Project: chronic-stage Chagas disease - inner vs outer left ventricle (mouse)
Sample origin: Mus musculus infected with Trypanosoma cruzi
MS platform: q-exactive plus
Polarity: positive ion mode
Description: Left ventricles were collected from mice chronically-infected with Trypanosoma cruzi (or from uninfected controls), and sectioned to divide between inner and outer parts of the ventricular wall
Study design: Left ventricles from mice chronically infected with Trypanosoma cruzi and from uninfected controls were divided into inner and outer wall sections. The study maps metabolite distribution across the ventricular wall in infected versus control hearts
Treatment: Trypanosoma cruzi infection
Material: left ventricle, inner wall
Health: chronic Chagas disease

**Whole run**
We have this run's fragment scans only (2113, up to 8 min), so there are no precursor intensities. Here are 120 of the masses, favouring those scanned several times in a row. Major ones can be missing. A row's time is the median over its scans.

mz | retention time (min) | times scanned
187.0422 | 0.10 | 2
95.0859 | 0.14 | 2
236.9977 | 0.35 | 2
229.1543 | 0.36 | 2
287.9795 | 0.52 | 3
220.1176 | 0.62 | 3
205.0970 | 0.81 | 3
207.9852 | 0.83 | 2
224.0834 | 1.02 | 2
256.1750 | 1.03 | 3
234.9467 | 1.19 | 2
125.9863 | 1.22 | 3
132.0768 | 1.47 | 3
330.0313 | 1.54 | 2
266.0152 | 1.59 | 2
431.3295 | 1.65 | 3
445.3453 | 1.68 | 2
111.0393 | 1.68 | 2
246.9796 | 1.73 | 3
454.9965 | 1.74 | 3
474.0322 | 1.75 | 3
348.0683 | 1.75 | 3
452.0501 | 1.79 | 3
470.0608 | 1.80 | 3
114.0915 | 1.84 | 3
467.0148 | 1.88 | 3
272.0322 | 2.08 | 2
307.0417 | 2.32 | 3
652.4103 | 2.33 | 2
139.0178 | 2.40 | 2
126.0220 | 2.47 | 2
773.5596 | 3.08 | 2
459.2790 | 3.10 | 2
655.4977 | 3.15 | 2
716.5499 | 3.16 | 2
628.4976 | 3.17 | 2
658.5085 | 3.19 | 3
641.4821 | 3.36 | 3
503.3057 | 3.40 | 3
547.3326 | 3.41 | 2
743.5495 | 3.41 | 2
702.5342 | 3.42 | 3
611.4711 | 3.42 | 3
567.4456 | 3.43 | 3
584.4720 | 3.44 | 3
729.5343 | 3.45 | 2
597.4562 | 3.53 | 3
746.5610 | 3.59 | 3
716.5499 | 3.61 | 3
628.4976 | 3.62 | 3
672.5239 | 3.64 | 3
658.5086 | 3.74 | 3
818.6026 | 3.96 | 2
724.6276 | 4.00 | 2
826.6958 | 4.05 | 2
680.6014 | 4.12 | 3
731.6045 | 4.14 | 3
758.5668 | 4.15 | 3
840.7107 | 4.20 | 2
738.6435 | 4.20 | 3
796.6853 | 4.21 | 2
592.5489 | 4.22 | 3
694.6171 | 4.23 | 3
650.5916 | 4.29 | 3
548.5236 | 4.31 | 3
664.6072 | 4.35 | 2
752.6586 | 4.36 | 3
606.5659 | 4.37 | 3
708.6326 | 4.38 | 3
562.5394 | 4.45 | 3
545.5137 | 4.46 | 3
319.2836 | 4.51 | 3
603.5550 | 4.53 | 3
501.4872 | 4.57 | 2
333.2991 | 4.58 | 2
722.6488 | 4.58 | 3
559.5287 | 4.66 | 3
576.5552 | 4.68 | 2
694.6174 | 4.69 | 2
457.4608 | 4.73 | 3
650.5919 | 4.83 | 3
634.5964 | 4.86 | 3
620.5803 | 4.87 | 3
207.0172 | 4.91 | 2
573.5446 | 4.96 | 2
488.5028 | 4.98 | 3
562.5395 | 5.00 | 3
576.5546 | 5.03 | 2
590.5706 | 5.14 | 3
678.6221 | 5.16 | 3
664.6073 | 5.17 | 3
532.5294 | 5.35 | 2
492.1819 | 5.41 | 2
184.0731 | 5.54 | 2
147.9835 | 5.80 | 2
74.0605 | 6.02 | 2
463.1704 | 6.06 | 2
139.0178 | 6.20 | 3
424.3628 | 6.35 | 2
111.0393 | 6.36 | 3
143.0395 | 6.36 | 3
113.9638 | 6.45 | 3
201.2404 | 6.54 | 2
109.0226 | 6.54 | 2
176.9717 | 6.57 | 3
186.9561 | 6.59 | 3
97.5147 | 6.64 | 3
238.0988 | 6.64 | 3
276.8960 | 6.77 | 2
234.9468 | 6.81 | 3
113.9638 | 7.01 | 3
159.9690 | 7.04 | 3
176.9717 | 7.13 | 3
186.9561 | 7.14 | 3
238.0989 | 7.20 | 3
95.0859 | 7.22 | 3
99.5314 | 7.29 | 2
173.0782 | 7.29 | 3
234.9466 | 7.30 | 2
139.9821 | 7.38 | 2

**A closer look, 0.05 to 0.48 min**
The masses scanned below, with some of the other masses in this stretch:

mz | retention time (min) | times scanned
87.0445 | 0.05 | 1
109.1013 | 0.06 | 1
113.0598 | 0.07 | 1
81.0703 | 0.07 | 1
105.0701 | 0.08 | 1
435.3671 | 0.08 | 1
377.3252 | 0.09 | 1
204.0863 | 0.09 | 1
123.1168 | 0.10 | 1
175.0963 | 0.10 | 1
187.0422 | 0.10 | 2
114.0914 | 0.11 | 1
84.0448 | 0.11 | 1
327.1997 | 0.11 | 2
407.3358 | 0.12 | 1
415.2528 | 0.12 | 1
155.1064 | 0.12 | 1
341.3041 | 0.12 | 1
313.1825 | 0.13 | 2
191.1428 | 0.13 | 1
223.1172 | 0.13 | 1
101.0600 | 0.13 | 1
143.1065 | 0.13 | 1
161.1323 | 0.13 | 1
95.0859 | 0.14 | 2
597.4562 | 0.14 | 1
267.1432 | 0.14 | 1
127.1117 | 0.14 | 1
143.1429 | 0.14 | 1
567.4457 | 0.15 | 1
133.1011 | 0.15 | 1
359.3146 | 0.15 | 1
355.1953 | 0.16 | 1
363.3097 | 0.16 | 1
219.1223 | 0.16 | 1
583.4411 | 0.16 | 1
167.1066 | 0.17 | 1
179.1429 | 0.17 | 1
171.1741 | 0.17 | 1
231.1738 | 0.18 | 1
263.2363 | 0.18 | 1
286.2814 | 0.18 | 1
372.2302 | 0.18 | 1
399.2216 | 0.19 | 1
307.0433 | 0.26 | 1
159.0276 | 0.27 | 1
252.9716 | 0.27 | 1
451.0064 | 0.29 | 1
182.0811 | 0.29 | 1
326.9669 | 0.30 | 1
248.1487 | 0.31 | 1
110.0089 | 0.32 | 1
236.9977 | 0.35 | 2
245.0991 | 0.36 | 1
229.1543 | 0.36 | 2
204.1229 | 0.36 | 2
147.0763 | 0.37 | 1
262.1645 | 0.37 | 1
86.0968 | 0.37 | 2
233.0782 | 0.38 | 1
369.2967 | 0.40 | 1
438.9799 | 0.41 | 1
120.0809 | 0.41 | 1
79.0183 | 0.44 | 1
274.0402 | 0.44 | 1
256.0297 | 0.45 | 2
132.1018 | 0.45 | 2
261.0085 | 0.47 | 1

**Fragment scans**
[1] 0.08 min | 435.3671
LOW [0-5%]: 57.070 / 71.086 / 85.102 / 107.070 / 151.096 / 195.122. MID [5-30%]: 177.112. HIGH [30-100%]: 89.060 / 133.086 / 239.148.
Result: [M+H]+ of C24H50O6; a weak lead is CCCCCCCCCCCCCCOCCOCCOCCOCCOCCO or something close to it. (p = 0.52).
Chance of each structure for C24H50O6 [M+H]+: CCCCCCCCCCCCCCOCCOCCOCCOCCOCCO, p=0.33; CCCCCCCCCCCCC(C)OCCOCCOCCOCCOCCO (in silico), p=0.03; other, p=0.64
Fragment ions: 151.096: C6H15O4+; 239.148: C10H23O6+

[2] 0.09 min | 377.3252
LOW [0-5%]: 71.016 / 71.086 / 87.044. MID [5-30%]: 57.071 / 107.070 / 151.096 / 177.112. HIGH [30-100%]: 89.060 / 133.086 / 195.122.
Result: Likely formula C21H44O5 ([M+H]+, ion C21H45O5+). (p = 0.98).
Chance of each structure for C21H44O5 [M+H]+: 2-[2-[2-(2-tridecoxyethoxy)ethoxy]ethoxy]ethanol, CCCCCCCCCCCCCOCCOCCOCCOCCO, p=0.46; 2-[2-[2-[2-(11-methyldodecoxy)ethoxy]ethoxy]ethoxy]ethanol, CC(C)CCCCCCCCCCOCCOCCOCCOCCO, p=0.03; other, p=0.51
Fragment ions: 57.071: C4H9+; 107.070: C4H11O3+; 151.096: C6H15O4+; 195.122: C8H19O5+

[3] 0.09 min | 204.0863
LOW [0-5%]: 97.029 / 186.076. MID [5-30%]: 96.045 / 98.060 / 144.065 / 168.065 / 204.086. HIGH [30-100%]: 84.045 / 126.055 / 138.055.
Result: Level 2: N-acetylglucosamine | C8H15NO6 | [M+H-H2O]+ | CC(=O)NC1C(O)OC(CO)C(O)C1O Alternative with the same formula: N-Acetyl-D-Mannosamine (CC(=O)NC(C=O)C(O)C(O)C(O)CO).
Fragment ions: 84.045: C4H6NO+; 96.045: C5H6NO+; 97.029: C5H5O2+; 98.060: C5H8NO+; 126.055: C6H8NO2+; 138.055: C7H8NO2+; 144.065: C6H10NO3+; 168.065: C8H10NO3+; 186.076: C8H12NO4+; 204.086: C8H14NO5+ (precursor)

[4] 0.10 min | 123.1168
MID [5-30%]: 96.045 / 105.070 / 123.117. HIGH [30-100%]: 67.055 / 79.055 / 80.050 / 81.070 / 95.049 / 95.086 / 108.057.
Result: Ion formula C9H15+; adduct and structure open. (p = 1.00).
Fragment ions: 67.055: C5H7+; 79.055: C6H7+; 81.070: C6H9+; 95.086: C7H11+; 123.117: C9H15+ (precursor)

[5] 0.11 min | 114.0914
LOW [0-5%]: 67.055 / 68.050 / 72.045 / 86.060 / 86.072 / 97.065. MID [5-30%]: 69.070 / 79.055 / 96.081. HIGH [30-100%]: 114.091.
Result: Ion formula C6H12NO+; adduct and structure open. (p = 1.00).
Fragment ions: 67.055: C5H7+; 68.050: C4H6N+; 69.070: C5H9+; 72.045: C3H6NO+; 79.055: C6H7+; 86.060: C4H8NO+; 96.081: C6H10N+; 97.065: C6H9O+; 114.091: C6H12NO+ (precursor)

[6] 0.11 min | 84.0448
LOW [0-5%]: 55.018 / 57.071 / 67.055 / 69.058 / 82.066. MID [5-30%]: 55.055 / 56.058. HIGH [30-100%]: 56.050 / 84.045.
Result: Neutral losses: CO to 56.050. Fragments with one fitting formula: 56.050 C3H6N+. Formula: undetermined. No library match.

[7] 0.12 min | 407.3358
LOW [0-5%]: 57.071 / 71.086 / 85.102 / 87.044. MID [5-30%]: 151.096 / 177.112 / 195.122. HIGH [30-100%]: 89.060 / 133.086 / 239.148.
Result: Neutral formula C22H46O6 ([M+H]+); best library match Laureth-5, SMILES CCCCCCCCCCCCOCCOCCOCCOCCOCCO. Chain, branch and double-bond positions are not determined.
Fragment ions: 57.071: C4H9+; 71.086: C5H11+; 85.102: C6H13+; 151.096: C6H15O4+; 195.122: C8H19O5+; 239.148: C10H23O6+

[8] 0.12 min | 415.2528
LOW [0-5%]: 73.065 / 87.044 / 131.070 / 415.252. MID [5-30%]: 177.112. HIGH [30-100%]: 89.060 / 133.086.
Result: Nonaethylene glycol, OCCOCCOCCOCCOCCOCCOCCOCCOCCO or a close isomer (C18H38O10, [M+H]+). (p = 0.94).
Chance of each structure for C18H38O10 [M+H]+: Nonaethylene glycol, OCCOCCOCCOCCOCCOCCOCCOCCOCCO, p=0.46; other, p=0.54
Fragment ions: 87.044: C4H7O2+; 89.060: C4H9O2+; 415.252: C18H39O10+ (precursor)

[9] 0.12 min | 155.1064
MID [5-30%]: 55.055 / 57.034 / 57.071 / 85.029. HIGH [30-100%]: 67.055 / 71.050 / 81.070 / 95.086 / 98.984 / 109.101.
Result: Likely formula C9H14O2 ([M+H]+, ion C9H15O2+). (p = 0.83).
Fragment ions: 55.055: C4H7+; 57.034: C3H5O+; 57.071: C4H9+; 67.055: C5H7+; 71.050: C4H7O+; 81.070: C6H9+; 85.029: C4H5O2+; 95.086: C7H11+; 109.101: C8H13+

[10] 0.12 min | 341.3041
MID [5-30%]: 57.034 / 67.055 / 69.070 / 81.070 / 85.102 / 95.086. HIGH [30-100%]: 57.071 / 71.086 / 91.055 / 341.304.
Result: Ion formula C21H41O3+; adduct and structure open. (p = 1.00).
Fragment ions: 57.034: C3H5O+; 57.071: C4H9+; 67.055: C5H7+; 69.070: C5H9+; 71.086: C5H11+; 81.070: C6H9+; 85.102: C6H13+; 91.055: C7H7+; 95.086: C7H11+; 341.304: C21H41O3+ (precursor)

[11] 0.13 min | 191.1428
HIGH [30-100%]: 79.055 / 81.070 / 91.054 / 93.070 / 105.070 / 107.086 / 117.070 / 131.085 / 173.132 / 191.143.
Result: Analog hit: Dihydrojasmonic Acid | CCCCCC1C(=O)CCC1CC(=O)O | [M+H-2H2O]+ | delta +14.0157 | +CH2. 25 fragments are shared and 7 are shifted. Ion formula C13H19O+. Reads as one more CH2 (methylated form or homolog). Treat the relationship as a lead only.
Fragment ions: 79.055: C6H7+; 81.070: C6H9+; 91.054: C7H7+; 93.070: C7H9+; 105.070: C8H9+; 107.086: C8H11+; 117.070: C9H9+; 131.085: C10H11+; 173.132: C13H17+; 191.143: C13H19O+ (precursor)

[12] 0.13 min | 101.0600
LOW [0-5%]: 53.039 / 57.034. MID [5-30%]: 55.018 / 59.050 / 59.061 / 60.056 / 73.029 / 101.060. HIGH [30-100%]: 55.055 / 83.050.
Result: Likely formula C5H8O2 ([M+H]+, ion C5H9O2+). (p = 0.97). Likely class: Lactones.
Chance of each structure for C5H8O2 [M+H]+: 5-valerolactone, O=C1CCCCO1, p=0.48; pent-2-enoic acid, CCC=CC(=O)O, p=0.09; 4-ethyloxetan-2-one, CCC1CC(=O)O1, p=0.05; other, p=0.38
Fragment ions: 55.018: C3H3O+; 55.055: C4H7+; 57.034: C3H5O+; 59.050: C3H7O+; 73.029: C3H5O2+; 83.050: C5H7O+; 101.060: C5H9O2+ (precursor)

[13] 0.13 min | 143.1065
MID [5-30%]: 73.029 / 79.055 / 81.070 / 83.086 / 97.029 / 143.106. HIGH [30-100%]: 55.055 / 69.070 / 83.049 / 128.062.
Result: Likely formula C8H14O2 ([M+H]+, ion C8H15O2+). (p = 0.72).
Chance of each structure for C8H14O2 [M+H]+: gamma-Octanolactone, CCCCC1CCC(=O)O1, p=0.20; CCCC1CCCC(=O)O1, p=0.15; 5-butan-2-yloxolan-2-one, CCC(C)C1CCC(=O)O1, p=0.03; other, p=0.62
Fragment ions: 55.055: C4H7+; 69.070: C5H9+; 73.029: C3H5O2+; 79.055: C6H7+; 81.070: C6H9+; 83.049: C5H7O+; 83.086: C6H11+; 143.106: C8H15O2+ (precursor)

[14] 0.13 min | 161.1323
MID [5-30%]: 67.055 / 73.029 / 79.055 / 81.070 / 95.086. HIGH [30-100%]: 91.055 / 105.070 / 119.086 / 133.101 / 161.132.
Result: Ion formula C12H17+; adduct and structure open. May be an in-source fragment. (p = 0.99).
Fragment ions: 67.055: C5H7+; 79.055: C6H7+; 81.070: C6H9+; 91.055: C7H7+; 95.086: C7H11+; 105.070: C8H9+; 119.086: C9H11+; 161.132: C12H17+ (precursor)

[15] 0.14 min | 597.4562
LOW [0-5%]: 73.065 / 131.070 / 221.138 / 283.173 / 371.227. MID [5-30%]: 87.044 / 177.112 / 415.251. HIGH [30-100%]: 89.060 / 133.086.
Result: Likely formula C31H64O10 ([M+H]+, ion C31H65O10+). (p = 0.92).
Chance of each structure for C31H64O10 [M+H]+: CCCCCCCCCCCCCOCCOCCOCCOCCOCCOCCOCCOCCOCCO, p=0.15; other, p=0.85
Fragment ions: 87.044: C4H7O2+; 89.060: C4H9O2+

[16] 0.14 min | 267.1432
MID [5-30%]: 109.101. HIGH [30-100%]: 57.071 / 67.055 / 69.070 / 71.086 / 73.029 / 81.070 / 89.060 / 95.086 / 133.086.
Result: Likely formula C11H22O7 ([M+H]+, ion C11H23O7+). (p = 0.82).
Chance of each structure for C11H22O7 [M+H]+: O=COCCOCCOCCOCCOCCO (in silico), p=0.20; other, p=0.80
Fragment ions: 57.071: C4H9+; 67.055: C5H7+; 69.070: C5H9+; 71.086: C5H11+; 73.029: C3H5O2+; 81.070: C6H9+; 89.060: C4H9O2+; 95.086: C7H11+; 109.101: C8H13+

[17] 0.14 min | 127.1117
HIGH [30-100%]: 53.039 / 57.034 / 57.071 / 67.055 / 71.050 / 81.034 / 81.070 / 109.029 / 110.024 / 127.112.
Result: Likely formula C8H14O ([M+H]+, ion C8H15O+). (p = 0.93).
Chance of each structure for C8H14O [M+H]+: Oct-1-en-3-one, C=CC(=O)CCCCC, p=0.27; 3-ethenylhex-1-en-3-ol, C=CC(O)(C=C)CCC, p=0.05; octa-1,5-dien-4-ol, C=CCC(O)C=CCC, p=0.04; 4-methylhepta-1,6-dien-4-ol, C=CCC(C)(O)CC=C, p=0.04; other, p=0.60
Fragment ions: 53.039: C4H5+; 57.034: C3H5O+; 57.071: C4H9+; 67.055: C5H7+; 71.050: C4H7O+; 81.070: C6H9+; 127.112: C8H15O+ (precursor)

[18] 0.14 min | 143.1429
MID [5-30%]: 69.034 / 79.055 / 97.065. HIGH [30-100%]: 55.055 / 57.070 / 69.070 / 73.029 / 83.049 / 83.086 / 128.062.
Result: Likely formula C9H18O ([M+H]+, ion C9H19O+).

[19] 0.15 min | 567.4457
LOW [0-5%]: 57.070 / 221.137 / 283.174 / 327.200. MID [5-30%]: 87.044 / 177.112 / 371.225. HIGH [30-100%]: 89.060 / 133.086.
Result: Likely formula C30H62O9 ([M+H]+, ion C30H63O9+). (p = 0.99).
Fragment ions: 87.044: C4H7O2+; 89.060: C4H9O2+

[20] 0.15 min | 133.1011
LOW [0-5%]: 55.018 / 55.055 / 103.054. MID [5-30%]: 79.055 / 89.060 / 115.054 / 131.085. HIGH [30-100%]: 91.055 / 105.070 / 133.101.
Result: Ion formula C10H13+; adduct and structure open. (p = 1.00).
Fragment ions: 55.055: C4H7+; 79.055: C6H7+; 91.055: C7H7+; 103.054: C8H7+; 105.070: C8H9+

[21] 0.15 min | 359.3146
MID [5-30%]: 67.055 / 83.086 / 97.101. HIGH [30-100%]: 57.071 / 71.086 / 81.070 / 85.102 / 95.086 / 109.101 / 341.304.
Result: [M+H]+ of MG 18:0, C21H42O4; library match, given at the level the spectrum supports. Branching and the place of the chain on the backbone are not determined.
Fragment ions: 57.071: C4H9+; 67.055: C5H7+; 71.086: C5H11+; 81.070: C6H9+; 83.086: C6H11+; 85.102: C6H13+; 95.086: C7H11+; 97.101: C7H13+; 109.101: C8H13+; 341.304: C21H41O3+

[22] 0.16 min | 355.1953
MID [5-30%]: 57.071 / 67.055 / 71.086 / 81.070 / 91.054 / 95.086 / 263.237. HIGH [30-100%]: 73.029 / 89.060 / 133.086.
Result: Likely formula C15H30O9 ([M+H]+, ion C15H31O9+). (p = 0.87).
Chance of each structure for C15H30O9 [M+H]+: O=COCCOCCOCCOCCOCCOCCOCCO (in silico), p=0.13; O=C(O)CCOCCOCCOCCOCCOCCOCCO, p=0.07; other, p=0.80
Fragment ions: 57.071: C4H9+; 67.055: C5H7+; 71.086: C5H11+; 73.029: C3H5O2+; 81.070: C6H9+; 89.060: C4H9O2+; 91.054: C7H7+; 95.086: C7H11+

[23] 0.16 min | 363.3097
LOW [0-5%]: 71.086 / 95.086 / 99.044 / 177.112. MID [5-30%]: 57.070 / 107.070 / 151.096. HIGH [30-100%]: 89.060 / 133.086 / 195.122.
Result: Likely formula C20H42O5 ([M+H]+, ion C20H43O5+). (p = 0.98).
Fragment ions: 57.070: C4H9+; 107.070: C4H11O3+; 151.096: C6H15O4+; 195.122: C8H19O5+

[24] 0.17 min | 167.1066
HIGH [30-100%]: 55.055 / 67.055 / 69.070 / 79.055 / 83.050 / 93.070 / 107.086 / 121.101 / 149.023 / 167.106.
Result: Ion formula C10H15O2+; adduct and structure open. (p = 1.00).
Fragment ions: 55.055: C4H7+; 67.055: C5H7+; 69.070: C5H9+; 79.055: C6H7+; 83.050: C5H7O+; 93.070: C7H9+; 107.086: C8H11+; 121.101: C9H13+; 167.106: C10H15O2+ (precursor)

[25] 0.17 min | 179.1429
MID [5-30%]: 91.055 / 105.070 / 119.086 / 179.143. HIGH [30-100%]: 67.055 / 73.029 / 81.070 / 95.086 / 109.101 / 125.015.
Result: Ion formula C12H19O+; adduct and structure open. May be an in-source fragment. (p = 1.00).
Fragment ions: 67.055: C5H7+; 81.070: C6H9+; 91.055: C7H7+; 95.086: C7H11+; 105.070: C8H9+; 109.101: C8H13+; 119.086: C9H11+; 179.143: C12H19O+ (precursor)

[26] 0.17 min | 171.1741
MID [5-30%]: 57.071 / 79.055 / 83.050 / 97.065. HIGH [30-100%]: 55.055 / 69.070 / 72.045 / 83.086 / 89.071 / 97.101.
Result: Likely formula C11H22O ([M+H]+, ion C11H23O+). (p = 0.98).
Fragment ions: 55.055: C4H7+; 57.071: C4H9+; 69.070: C5H9+; 83.086: C6H11+; 97.101: C7H13+

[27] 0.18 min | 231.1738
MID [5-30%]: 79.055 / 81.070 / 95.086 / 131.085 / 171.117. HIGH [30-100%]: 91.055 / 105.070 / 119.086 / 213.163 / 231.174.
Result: Neutral losses: H2O to 213.163. Fragments with one fitting formula: 171.117 C13H15+, 131.085 C10H11+, 119.086 C9H11+, 105.070 C8H9+, 95.086 C7H11+, 91.055 C7H7+, 81.070 C6H9+, 79.055 C6H7+. Formula: undetermined. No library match.

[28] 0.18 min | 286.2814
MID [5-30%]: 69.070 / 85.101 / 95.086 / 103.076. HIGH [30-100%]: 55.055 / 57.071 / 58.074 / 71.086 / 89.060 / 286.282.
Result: Fragments with one fitting formula: 85.101 C6H13+, 71.086 C5H11+, 69.070 C5H9+, 57.071 C4H9+, 55.055 C4H7+. Formula: undetermined. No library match.

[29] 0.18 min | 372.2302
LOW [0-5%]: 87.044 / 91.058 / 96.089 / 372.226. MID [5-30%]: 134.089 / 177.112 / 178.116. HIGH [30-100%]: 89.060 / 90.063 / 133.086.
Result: Fragments with one fitting formula: 89.060 C4H9O2+. Formula: undetermined. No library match.

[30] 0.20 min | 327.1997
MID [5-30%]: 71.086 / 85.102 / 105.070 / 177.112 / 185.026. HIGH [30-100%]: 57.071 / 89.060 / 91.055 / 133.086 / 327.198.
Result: [M+H]+ of C14H30O8; probably heptaethylene glycol, OCCOCCOCCOCCOCCOCCOCCO or a near isomer. (p = 0.76).
Chance of each structure for C14H30O8 [M+H]+: heptaethylene glycol, OCCOCCOCCOCCOCCOCCOCCO, p=0.41; other, p=0.59
Fragment ions: 57.071: C4H9+; 71.086: C5H11+; 85.102: C6H13+; 89.060: C4H9O2+; 91.055: C7H7+; 105.070: C8H9+; 327.198: C14H31O8+ (precursor)

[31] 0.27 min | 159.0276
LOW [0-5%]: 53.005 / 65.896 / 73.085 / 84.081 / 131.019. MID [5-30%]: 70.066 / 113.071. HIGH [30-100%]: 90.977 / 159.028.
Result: Best ion formula, uncertain: C5H4N4NaO+. This ion alone may not settle the call.

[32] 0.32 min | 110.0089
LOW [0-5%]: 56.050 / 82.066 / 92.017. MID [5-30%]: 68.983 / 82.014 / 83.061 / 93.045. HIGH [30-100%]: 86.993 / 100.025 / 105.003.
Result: Probably not a sample metabolite as such: magnesium adduct ion, MgC3H4NO2+. (p = 0.96)

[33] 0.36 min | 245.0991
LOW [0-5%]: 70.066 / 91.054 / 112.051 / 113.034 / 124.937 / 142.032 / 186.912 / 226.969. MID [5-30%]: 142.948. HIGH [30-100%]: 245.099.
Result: Fragments with one fitting formula: 113.034 C4H5N2O2+, 112.051 C4H6N3O+, 91.054 C7H7+. Formula: undetermined. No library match.

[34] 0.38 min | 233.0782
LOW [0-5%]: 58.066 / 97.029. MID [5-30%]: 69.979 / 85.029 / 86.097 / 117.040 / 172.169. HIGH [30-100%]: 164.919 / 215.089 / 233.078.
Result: Fragments with one fitting formula: 97.029 C5H5O2+, 85.029 C4H5O2+, 58.066 C3H8N+. Formula: undetermined. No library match.

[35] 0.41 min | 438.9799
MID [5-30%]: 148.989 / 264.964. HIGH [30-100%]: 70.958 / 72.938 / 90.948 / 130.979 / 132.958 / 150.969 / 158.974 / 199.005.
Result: Likely inorganic or metal-containing ion. (p = 0.80)

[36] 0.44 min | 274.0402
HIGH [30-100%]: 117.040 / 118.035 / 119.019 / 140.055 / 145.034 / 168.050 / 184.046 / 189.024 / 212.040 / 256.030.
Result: Neutral losses: H2O to 256.030. Formula: undetermined. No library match.

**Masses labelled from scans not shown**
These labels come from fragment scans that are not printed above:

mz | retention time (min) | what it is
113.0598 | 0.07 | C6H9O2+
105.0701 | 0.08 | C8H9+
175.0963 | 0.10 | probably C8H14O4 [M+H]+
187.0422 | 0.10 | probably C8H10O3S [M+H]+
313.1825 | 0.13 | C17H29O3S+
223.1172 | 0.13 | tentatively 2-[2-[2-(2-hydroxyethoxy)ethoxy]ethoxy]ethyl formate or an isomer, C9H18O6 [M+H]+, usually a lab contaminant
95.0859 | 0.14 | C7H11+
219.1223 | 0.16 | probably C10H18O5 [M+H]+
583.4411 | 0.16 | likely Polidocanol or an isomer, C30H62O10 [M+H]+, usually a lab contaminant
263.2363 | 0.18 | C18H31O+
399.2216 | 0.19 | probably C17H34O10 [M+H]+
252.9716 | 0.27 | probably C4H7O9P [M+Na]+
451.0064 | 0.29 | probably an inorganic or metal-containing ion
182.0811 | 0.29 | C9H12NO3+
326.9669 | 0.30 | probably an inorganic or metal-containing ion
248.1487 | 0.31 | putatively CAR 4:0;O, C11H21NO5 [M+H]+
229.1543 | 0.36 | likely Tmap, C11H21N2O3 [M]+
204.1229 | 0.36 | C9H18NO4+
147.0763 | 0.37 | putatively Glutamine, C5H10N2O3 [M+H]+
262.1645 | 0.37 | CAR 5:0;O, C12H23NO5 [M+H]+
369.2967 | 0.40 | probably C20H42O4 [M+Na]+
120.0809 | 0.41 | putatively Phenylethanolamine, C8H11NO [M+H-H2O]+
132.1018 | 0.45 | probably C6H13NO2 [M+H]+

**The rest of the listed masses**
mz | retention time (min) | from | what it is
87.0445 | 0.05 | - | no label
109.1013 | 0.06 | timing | probably [M+H-H2O]+ of the molecule that gives 127.1117 (C8H14O)
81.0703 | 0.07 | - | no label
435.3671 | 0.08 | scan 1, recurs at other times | tentatively CCCCCCCCCCCCCCOCCOCCOCCOCCOCCO or an isomer, C24H50O6 [M+H]+, usually a lab contaminant (perhaps background, or a peak's tail)
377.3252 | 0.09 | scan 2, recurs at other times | probably C21H44O5 [M+H]+ (perhaps background, or a peak's tail)
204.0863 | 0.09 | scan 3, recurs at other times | putatively N-acetylglucosamine or an isomer, C8H15NO6 [M+H-H2O]+ (perhaps background, or a peak's tail)
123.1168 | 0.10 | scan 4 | C9H15+
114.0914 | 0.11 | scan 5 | C6H12NO+
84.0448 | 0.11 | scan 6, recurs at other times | no label (perhaps background, or a peak's tail)
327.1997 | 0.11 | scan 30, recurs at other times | likely heptaethylene glycol or an isomer, C14H30O8 [M+H]+, usually a lab contaminant (perhaps background, or a peak's tail)
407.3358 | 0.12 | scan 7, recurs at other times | putatively Laureth-5 or an isomer, C22H46O6 [M+H]+, usually a lab contaminant (perhaps background, or a peak's tail)
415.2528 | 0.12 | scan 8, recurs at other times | Nonaethylene glycol or an isomer, C18H38O10 [M+H]+, usually a lab contaminant (perhaps background, or a peak's tail)
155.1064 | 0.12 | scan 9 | probably C9H14O2 [M+H]+
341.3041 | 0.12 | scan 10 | C21H41O3+
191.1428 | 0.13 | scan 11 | C13H19O+
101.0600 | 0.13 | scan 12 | probably C5H8O2 [M+H]+
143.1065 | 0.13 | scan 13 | probably C8H14O2 [M+H]+
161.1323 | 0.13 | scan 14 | C12H17+
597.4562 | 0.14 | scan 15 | probably C31H64O10 [M+H]+
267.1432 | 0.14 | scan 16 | probably C11H22O7 [M+H]+
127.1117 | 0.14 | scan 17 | probably C8H14O [M+H]+
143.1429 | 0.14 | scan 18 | probably C9H18O [M+H]+
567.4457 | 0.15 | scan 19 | probably C30H62O9 [M+H]+
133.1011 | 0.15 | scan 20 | C10H13+
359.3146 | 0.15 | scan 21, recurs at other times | putatively MG 18:0, C21H42O4 [M+H]+ (perhaps background, or a peak's tail)
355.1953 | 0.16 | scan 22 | probably C15H30O9 [M+H]+
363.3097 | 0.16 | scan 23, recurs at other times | probably C20H42O5 [M+H]+ (perhaps background, or a peak's tail)
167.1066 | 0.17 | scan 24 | C10H15O2+
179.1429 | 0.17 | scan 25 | C12H19O+
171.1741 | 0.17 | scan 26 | probably C11H22O [M+H]+
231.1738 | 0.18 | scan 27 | no label
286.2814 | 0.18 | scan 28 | no label
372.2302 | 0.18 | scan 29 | no label
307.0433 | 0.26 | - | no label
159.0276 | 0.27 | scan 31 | tentatively C5H4N4NaO+
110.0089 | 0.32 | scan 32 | probably a magnesium adduct ion
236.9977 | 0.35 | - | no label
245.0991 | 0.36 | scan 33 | no label
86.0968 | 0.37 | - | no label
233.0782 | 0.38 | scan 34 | no label
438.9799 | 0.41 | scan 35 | probably an inorganic or metal-containing ion
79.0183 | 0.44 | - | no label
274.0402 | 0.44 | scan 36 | no label
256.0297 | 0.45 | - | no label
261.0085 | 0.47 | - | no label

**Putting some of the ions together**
- At 0.14 min, 2 masses probably come from one molecule, C8H14O: 127.1117 [M+H]+ and 109.1013 [M+H-H2O]+.